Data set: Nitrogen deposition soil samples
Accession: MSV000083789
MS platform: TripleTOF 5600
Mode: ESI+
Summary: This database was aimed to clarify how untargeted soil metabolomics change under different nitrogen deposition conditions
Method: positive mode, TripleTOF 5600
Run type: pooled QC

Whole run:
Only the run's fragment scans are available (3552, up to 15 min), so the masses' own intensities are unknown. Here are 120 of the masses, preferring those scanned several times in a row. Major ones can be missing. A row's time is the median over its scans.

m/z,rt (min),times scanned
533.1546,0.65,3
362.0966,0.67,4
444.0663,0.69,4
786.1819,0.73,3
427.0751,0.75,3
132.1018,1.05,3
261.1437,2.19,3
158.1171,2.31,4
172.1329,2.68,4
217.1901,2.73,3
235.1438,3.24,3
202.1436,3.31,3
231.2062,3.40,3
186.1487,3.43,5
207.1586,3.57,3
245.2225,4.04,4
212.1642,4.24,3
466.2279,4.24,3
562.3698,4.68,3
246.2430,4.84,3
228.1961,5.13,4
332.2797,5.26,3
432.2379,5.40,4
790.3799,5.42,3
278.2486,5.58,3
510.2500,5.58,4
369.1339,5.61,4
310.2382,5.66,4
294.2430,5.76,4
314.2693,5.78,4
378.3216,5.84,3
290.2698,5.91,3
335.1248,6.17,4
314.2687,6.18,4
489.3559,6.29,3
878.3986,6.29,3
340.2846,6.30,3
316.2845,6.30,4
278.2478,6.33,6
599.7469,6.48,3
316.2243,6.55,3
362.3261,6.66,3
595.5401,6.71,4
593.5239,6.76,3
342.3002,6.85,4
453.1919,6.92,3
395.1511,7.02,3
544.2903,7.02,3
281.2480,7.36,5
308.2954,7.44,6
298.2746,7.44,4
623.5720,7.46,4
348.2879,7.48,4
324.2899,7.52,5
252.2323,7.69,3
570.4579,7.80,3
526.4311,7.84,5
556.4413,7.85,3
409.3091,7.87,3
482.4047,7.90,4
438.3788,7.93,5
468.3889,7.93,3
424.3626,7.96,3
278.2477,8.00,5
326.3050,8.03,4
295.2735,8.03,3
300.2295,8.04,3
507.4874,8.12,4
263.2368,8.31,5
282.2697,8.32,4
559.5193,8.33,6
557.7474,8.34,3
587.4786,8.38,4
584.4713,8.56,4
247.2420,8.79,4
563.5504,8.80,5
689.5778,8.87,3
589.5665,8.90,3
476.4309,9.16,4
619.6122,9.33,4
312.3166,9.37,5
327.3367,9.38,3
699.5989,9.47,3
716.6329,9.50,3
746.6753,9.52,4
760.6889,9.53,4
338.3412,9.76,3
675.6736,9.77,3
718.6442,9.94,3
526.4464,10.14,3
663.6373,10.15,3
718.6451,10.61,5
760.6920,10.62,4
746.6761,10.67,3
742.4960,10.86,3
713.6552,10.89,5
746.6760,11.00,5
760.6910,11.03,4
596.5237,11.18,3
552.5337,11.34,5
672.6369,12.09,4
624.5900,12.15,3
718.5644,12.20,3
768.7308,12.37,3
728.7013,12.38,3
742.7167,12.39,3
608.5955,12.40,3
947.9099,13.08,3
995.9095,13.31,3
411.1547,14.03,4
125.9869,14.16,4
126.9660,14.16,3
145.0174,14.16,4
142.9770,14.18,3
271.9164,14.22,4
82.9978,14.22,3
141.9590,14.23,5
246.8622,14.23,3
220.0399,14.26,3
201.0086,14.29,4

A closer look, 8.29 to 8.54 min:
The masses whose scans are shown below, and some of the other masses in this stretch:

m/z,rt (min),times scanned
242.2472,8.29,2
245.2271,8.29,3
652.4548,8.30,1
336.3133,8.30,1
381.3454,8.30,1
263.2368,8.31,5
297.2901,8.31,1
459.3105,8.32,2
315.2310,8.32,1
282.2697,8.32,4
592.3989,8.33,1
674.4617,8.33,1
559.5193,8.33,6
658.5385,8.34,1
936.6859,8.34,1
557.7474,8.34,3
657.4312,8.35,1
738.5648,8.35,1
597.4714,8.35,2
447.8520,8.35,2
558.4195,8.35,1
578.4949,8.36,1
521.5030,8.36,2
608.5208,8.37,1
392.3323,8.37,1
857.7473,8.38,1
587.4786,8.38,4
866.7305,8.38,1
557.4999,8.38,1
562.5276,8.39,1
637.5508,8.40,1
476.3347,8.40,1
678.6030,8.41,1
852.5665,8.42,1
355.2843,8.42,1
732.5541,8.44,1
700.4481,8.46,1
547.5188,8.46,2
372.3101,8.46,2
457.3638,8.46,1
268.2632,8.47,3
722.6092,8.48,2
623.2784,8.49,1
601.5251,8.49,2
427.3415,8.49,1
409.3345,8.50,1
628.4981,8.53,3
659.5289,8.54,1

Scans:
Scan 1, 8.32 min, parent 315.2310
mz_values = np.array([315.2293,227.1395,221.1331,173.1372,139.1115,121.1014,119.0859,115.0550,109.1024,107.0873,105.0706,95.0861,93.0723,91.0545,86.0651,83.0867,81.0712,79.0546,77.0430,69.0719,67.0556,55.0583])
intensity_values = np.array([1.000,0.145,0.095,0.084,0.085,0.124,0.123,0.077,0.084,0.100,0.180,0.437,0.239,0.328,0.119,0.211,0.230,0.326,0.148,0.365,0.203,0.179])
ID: Low-mass fragments fit 121.1014 C9H13+, 119.0859 C9H11+, 115.0550 C9H7+, 109.1024 C8H13+, 105.0706 C8H9+, 95.0861 C7H11+, 91.0545 C7H7+, 83.0867 C6H11+, 81.0712 C6H9+, 79.0546 C6H7+, 67.0556 C5H7+. Possible markers: 91.0545 (benzyl or tropylium). Formula: undetermined. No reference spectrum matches.

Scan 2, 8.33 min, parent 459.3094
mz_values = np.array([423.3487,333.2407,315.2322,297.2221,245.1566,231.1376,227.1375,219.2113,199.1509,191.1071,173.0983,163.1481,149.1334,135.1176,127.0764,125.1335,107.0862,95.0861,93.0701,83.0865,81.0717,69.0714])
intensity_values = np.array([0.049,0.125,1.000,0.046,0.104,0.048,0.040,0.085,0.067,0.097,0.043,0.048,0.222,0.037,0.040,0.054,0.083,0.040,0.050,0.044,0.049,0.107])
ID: [M+H]+ of C28H42O5; a weak lead is Chaxine B, CC(C)C(C)C=CC(C)C1CCC2C(=CC(=O)OC3(C)CCC(O)CC3=O)C(=O)CCC21C or something close to it. Estimated probability 0.50. Likely class: Prenol lipids.
Chance of each structure for C28H42O5 [M+H]+:
  Chaxine B, CC(C)C(C)C=CC(C)C1CCC2C(=CC(=O)OC3(C)CCC(O)CC3=O)C(=O)CCC21C 0.41
  CC(C)C(C)C=CC(C)C1CCC2C(=CC(=O)OC3CCC(C)(O)C(=O)C3)C(=O)CCC21C 0.16
  something else 0.43
Peaks:
  69.0714 C5H9+
  83.0865 C6H11+
  93.0701 C7H9+
  107.0862 C8H11+
  125.1335 C9H17+
  127.0764 C7H11O2+
  149.1334 C11H17+
  163.1481 C12H19+
  191.1071 C12H15O2+
  219.2113 C16H27+
  231.1376 C15H19O2+
  297.2221 C21H29O+
  315.2322 C21H31O2+
  333.2407 C21H33O3+

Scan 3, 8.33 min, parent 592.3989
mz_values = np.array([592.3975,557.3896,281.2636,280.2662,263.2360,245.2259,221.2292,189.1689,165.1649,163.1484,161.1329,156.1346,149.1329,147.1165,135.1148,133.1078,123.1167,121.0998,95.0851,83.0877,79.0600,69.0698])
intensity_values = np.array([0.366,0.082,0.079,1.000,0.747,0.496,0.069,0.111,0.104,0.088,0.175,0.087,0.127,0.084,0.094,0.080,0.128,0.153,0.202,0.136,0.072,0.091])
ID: Low-mass fragments fit 165.1649 C12H21+, 163.1484 C12H19+, 161.1329 C12H17+, 149.1329 C11H17+, 69.0698 C5H9+. Formula: undetermined. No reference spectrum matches.

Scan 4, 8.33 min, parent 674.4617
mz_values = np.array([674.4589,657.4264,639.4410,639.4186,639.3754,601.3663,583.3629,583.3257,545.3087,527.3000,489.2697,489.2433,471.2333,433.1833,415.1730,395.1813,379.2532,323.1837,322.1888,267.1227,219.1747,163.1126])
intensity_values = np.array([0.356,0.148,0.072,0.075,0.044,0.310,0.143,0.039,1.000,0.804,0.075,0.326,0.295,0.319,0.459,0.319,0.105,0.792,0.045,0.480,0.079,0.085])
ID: [M+NH4]+ of C39H60O8, probably CC(C)(C)c1cc(CCC(=O)OCC(CO)(CO)COC(=O)CCc2cc(C(C)(C)C)c(O)c(C(C)(C)C)c2)cc(C(C)(C)C)c1O.

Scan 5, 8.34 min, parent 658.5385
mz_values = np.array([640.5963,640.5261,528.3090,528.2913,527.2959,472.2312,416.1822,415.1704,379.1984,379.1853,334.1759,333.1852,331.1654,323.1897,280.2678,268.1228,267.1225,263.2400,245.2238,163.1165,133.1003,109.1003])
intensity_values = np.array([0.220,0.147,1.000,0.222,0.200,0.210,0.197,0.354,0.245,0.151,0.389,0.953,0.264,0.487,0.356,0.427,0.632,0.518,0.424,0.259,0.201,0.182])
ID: Mass differences fit H2O to 640.5261. Formula: undetermined. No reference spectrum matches.

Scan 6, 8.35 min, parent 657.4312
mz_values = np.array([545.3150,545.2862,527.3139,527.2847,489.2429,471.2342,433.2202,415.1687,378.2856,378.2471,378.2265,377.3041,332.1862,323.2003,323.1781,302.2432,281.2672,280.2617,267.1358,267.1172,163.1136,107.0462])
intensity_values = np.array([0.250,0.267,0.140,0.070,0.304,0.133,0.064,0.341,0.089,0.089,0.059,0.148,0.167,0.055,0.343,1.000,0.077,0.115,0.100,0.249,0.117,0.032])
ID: Comes out with scan 4, and the two masses fit one molecule, C39H60O8, as [M+NH4]+ there and [M+H]+ here. The ion is then C39H61O8+.
Peaks:
  267.1172 C21H15+
  267.1358 C18H19O2+
  323.1781 C25H23+
  323.2003 C22H27O2+
  377.3041 C24H41O3+
  433.2202 C24H33O7+
  471.2342 C27H35O7+
  545.3150 C31H45O8+

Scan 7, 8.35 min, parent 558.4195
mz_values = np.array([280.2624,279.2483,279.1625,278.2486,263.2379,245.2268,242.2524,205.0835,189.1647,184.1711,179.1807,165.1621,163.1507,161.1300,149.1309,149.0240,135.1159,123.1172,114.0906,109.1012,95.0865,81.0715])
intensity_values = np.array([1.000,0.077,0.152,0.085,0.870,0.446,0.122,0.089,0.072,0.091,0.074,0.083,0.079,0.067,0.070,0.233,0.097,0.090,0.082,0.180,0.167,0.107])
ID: Low-mass fragments fit 123.1172 C9H15+, 95.0865 C7H11+. Formula: undetermined. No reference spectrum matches.

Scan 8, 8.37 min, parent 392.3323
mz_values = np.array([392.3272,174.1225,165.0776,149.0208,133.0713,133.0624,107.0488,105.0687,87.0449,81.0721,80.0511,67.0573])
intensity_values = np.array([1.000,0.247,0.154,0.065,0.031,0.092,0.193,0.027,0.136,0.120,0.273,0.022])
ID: Low-mass fragments fit 174.1225 C7H16N3O2+, 87.0449 C4H7O2+. Formula: undetermined. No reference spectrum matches.

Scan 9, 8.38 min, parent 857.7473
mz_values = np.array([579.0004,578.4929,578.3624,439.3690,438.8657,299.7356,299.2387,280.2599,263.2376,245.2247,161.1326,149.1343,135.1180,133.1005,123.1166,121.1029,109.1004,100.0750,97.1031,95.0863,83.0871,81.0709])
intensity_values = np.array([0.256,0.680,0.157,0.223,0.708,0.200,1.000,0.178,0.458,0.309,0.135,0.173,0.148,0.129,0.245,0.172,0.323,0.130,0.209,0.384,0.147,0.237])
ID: Low-mass fragments fit 161.1326 C12H17+, 135.1180 C10H15+, 95.0863 C7H11+, 83.0871 C6H11+, 81.0709 C6H9+. Formula: undetermined. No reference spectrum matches.

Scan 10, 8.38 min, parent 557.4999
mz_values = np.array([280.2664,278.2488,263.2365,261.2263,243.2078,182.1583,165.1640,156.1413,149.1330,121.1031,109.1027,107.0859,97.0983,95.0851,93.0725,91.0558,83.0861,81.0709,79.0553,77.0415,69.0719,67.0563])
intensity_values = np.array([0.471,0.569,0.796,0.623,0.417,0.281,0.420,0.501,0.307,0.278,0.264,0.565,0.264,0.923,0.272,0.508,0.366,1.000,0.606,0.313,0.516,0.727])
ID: Tentative composition C34H66N2NaO2+. This ion alone may not settle the call. Estimated probability 0.61.
Peaks:
  79.0553 C6H7+
  81.0709 C6H9+
  83.0861 C6H11+
  91.0558 C7H7+
  95.0851 C7H11+
  107.0859 C8H11+
  109.1027 C8H13+
  149.1330 C11H17+
  165.1640 C12H21+
  278.2488 C18H32NO+
  280.2664 C18H34NO+

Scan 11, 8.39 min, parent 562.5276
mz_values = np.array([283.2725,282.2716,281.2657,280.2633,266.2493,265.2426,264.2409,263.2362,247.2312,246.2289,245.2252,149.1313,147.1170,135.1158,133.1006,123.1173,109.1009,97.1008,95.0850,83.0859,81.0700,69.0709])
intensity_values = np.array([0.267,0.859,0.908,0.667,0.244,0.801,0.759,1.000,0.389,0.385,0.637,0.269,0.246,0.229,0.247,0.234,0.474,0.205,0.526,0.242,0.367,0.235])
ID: Low-mass fragments fit 147.1170 C11H15+, 123.1173 C9H15+, 97.1008 C7H13+, 83.0859 C6H11+, 81.0700 C6H9+, 69.0709 C5H9+. Formula: undetermined. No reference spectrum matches.

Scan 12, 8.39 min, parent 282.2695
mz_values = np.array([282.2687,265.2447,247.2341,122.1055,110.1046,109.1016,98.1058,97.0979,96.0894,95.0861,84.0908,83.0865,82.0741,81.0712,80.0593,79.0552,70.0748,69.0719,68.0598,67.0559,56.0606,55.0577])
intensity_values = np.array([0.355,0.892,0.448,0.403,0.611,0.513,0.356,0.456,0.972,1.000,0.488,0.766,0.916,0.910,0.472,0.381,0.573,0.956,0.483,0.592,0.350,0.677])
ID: Mass differences fit NH3 to 265.2447, H2O + NH3 to 247.2341. Low-mass fragments fit 81.0712 C6H9+, 79.0552 C6H7+. Formula: undetermined. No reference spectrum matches.

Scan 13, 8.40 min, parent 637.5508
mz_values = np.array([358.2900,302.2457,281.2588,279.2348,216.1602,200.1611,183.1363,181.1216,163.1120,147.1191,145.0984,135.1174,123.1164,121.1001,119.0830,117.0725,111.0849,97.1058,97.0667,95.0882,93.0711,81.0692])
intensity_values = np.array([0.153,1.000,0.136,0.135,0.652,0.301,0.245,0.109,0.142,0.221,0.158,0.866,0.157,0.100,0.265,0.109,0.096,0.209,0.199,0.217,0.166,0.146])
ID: Tentative composition C38H73N2O5+. A better scan would help confirm this. Estimated probability 0.73.
Peaks:
  81.0692 C6H9+
  93.0711 C7H9+
  119.0830 C4H11N2O2+
  121.1001 C9H13+
  123.1164 C9H15+
  135.1174 C10H15+
  145.0984 C6H13N2O2+
  163.1120 C11H15O+
  181.1216 C11H17O2+
  216.1602 C11H22NO3+
  279.2348 C18H31O2+
  281.2588 C17H33N2O+

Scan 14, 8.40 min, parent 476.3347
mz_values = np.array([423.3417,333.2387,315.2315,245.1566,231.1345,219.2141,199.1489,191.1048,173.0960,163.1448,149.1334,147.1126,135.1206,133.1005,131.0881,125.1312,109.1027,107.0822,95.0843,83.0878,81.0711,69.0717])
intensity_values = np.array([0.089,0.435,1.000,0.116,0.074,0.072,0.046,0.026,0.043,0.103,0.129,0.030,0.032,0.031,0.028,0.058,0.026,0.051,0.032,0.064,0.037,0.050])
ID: Tentative composition C23H51KNO6+. This ion alone may not settle the call.

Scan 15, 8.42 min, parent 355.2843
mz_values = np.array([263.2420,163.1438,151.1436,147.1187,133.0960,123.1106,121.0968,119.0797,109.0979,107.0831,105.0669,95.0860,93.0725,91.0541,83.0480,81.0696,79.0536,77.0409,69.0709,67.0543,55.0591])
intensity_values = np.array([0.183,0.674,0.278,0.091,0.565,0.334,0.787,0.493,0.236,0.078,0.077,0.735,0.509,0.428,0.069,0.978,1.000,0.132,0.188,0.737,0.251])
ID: Low-mass fragments fit 133.0960 C5H13N2O2+, 95.0860 C7H11+, 69.0709 C5H9+, 67.0543 C5H7+. Formula: undetermined. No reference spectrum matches.

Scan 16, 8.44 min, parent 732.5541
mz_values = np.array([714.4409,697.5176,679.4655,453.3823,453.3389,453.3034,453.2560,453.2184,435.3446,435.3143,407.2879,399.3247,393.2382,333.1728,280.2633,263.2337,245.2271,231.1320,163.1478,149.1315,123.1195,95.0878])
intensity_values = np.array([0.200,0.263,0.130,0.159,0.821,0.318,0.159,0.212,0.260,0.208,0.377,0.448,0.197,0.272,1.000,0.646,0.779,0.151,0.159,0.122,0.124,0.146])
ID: Tentative composition C40H79NO8P+. Estimated probability 0.58. Likely class: Glycerophospholipids.
Peaks:
  149.1315 C11H17+
  163.1478 C12H19+
  245.2271 C18H29+
  280.2633 C18H34NO+
  399.3247 C27H43O2+
  435.3446 C27H47O4+
  697.5176 C40H74O7P+ (loss of H2O + NH3)

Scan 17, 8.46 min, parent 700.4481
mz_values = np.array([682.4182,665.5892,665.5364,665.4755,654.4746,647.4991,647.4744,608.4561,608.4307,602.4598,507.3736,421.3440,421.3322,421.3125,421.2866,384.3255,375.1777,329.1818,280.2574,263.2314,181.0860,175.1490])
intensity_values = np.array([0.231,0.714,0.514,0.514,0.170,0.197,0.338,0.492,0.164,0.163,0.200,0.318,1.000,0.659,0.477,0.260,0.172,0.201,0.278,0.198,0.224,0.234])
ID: Formula: undetermined. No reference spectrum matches.

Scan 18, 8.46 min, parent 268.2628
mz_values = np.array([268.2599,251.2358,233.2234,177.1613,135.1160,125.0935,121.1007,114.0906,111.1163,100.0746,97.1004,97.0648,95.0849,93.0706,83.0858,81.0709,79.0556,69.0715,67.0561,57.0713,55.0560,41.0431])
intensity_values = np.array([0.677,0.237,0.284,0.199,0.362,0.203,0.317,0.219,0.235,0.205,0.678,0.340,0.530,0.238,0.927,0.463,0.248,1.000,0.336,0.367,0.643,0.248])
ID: Mass differences fit NH3 to 251.2358. Formula candidates: C17H34NO+ 0.91. Under C17H34NO+: fragment formulas: 251.2358 C17H31O+, 135.1160 C10H15+, 121.1007 C9H13+, 114.0906 C6H12NO+, 111.1163 C8H15+, 100.0746 C5H10NO+, 97.1004 C7H13+, 97.0648 C6H9O+, 95.0849 C7H11+, 93.0706 C7H9+, 83.0858 C6H11+, 81.0709 C6H9+, 79.0556 C6H7+, 69.0715 C5H9+, 57.0713 C4H9+. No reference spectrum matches.

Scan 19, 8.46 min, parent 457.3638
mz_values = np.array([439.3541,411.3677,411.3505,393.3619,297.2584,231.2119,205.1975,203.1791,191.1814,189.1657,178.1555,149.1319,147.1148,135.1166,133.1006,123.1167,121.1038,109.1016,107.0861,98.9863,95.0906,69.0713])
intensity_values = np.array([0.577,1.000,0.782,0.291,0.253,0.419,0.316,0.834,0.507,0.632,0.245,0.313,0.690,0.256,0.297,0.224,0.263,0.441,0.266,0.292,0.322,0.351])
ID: C30H49O3+; most likely C30H48O3 as [M+H]+. No structure assigned. Estimated probability 0.91.
Chance of each structure for C30H48O3 [M+H]+:
  Ursolic acid, CC1CCC2(C(=O)O)CCC3(C)C(=CCC4C5(C)CCC(O)C(C)(C)C5CCC43C)C2C1C 0.14
  CC(C)C1CCC2(C(=O)O)CCC3(C)C(CCC4C5(C)CCC(=O)C(C)(C)C5CCC43C)C12 0.11
  Oleanolic acid, CC1(C)CCC2(C(=O)O)CCC3(C)C(=CCC4C5(C)CCC(O)C(C)(C)C5CCC43C)C2C1 0.08
  Bacosine, C=C(C)C1CCC2(C)CCC3(C(=O)O)C(CCC4C5(C)CCC(O)C(C)(C)C5CCC43C)C12 0.04
  28-oxoallobetulin, CC1(C)CCC23CCC4(C)C(CCC5C6(C)CCC(O)C(C)(C)C6CCC54C)C2C1OC3=O 0.04
  something else 0.59
Peaks:
  69.0713 C5H9+
  107.0861 C8H11+
  109.1016 C8H13+
  123.1167 C9H15+
  133.1006 C10H13+
  135.1166 C10H15+
  149.1319 C11H17+
  189.1657 C14H21+
  191.1814 C14H23+
  203.1791 C15H23+
  231.2119 C17H27+
  297.2584 C22H33+
  439.3541 C30H47O2+ (loss of H2O)

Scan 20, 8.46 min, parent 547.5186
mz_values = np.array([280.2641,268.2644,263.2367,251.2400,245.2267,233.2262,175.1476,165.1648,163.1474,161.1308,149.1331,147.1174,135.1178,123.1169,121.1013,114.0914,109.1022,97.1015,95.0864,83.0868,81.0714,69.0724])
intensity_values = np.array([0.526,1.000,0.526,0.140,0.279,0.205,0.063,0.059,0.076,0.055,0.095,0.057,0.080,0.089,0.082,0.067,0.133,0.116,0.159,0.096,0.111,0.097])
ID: Low-mass fragments fit 165.1648 C12H21+, 149.1331 C11H17+, 147.1174 C11H15+, 135.1178 C10H15+, 123.1169 C9H15+, 121.1013 C9H13+, 109.1022 C8H13+, 97.1015 C7H13+, 95.0864 C7H11+, 83.0868 C6H11+, 81.0714 C6H9+. Formula candidates: C35H67N2O2+ 0.48. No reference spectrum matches.

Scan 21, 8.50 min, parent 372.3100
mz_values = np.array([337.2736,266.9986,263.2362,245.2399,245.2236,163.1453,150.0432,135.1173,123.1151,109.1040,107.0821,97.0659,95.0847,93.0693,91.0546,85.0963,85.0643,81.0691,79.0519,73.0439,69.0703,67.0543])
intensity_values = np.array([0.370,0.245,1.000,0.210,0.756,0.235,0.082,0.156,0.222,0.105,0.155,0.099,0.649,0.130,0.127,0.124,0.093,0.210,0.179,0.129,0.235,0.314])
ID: C21H42NO4+; most likely C21H38O4 as [M+NH4]+. No structure assigned. Estimated probability 0.94.
Peaks:
  67.0543 C5H7+
  69.0703 C5H9+
  81.0691 C6H9+
  85.0643 C5H9O+
  91.0546 C7H7+
  93.0693 C7H9+
  95.0847 C7H11+
  97.0659 C6H9O+
  135.1173 C10H15+
  263.2362 C18H31O+
  337.2736 C21H37O3+ (loss of H2O + NH3)

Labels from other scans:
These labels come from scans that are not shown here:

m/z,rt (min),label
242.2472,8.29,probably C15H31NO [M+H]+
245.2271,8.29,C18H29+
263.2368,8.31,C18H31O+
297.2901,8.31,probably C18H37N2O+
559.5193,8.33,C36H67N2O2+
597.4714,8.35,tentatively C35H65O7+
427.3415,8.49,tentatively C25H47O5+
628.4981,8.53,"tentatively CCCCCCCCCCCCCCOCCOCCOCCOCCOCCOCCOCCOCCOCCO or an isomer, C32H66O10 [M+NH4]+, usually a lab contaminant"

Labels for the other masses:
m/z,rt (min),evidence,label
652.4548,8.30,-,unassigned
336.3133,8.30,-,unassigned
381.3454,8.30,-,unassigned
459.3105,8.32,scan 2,"tentatively Chaxine B or an isomer, C28H42O5 [M+H]+"
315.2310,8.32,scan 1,unassigned
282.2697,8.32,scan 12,unassigned
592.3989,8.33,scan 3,unassigned
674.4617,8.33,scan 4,"likely CC(C)(C)c1cc(CCC(=O)OCC(CO)(CO)COC(=O)CCc2cc(C(C)(C)C)c(O)c(C(C)(C)C)c2)cc(C(C)(C)C)c1O, C39H60O8 [M+NH4]+, usually a lab contaminant"
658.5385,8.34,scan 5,unassigned
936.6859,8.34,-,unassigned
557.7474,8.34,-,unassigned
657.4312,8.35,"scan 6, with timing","probably [M+H]+ of the molecule that gives 674.4617 (C39H60O8), usually a lab contaminant"
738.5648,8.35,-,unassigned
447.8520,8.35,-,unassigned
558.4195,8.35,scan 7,unassigned
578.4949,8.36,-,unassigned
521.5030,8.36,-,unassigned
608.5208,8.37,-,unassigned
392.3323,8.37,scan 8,unassigned
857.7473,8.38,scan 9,unassigned
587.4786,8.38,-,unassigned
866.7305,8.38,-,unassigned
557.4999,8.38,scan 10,tentatively C34H66N2NaO2+
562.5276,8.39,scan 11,unassigned
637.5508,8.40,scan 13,tentatively C38H73N2O5+
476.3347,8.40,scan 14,tentatively C23H51KNO6+
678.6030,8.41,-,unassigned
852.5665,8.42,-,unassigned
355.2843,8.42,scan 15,unassigned
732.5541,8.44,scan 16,tentatively C40H79NO8P+
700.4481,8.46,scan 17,unassigned
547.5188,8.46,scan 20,unassigned
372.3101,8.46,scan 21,probably C21H38O4 [M+NH4]+
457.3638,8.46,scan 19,probably C30H48O3 [M+H]+
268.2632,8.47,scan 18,unassigned
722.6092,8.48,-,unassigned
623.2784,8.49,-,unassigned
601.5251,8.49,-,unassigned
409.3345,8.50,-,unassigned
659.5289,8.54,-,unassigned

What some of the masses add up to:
- At 8.33 min, 2 masses probably come from one molecule, likely CC(C)(C)c1cc(CCC(=O)OCC(CO)(CO)COC(=O)CCc2cc(C(C)(C)C)c(O)c(C(C)(C)C)c2)cc(C(C)(C)C)c1O (C39H60O8), usually a lab contaminant: 674.4617 [M+NH4]+ and 657.4312 [M+H]+.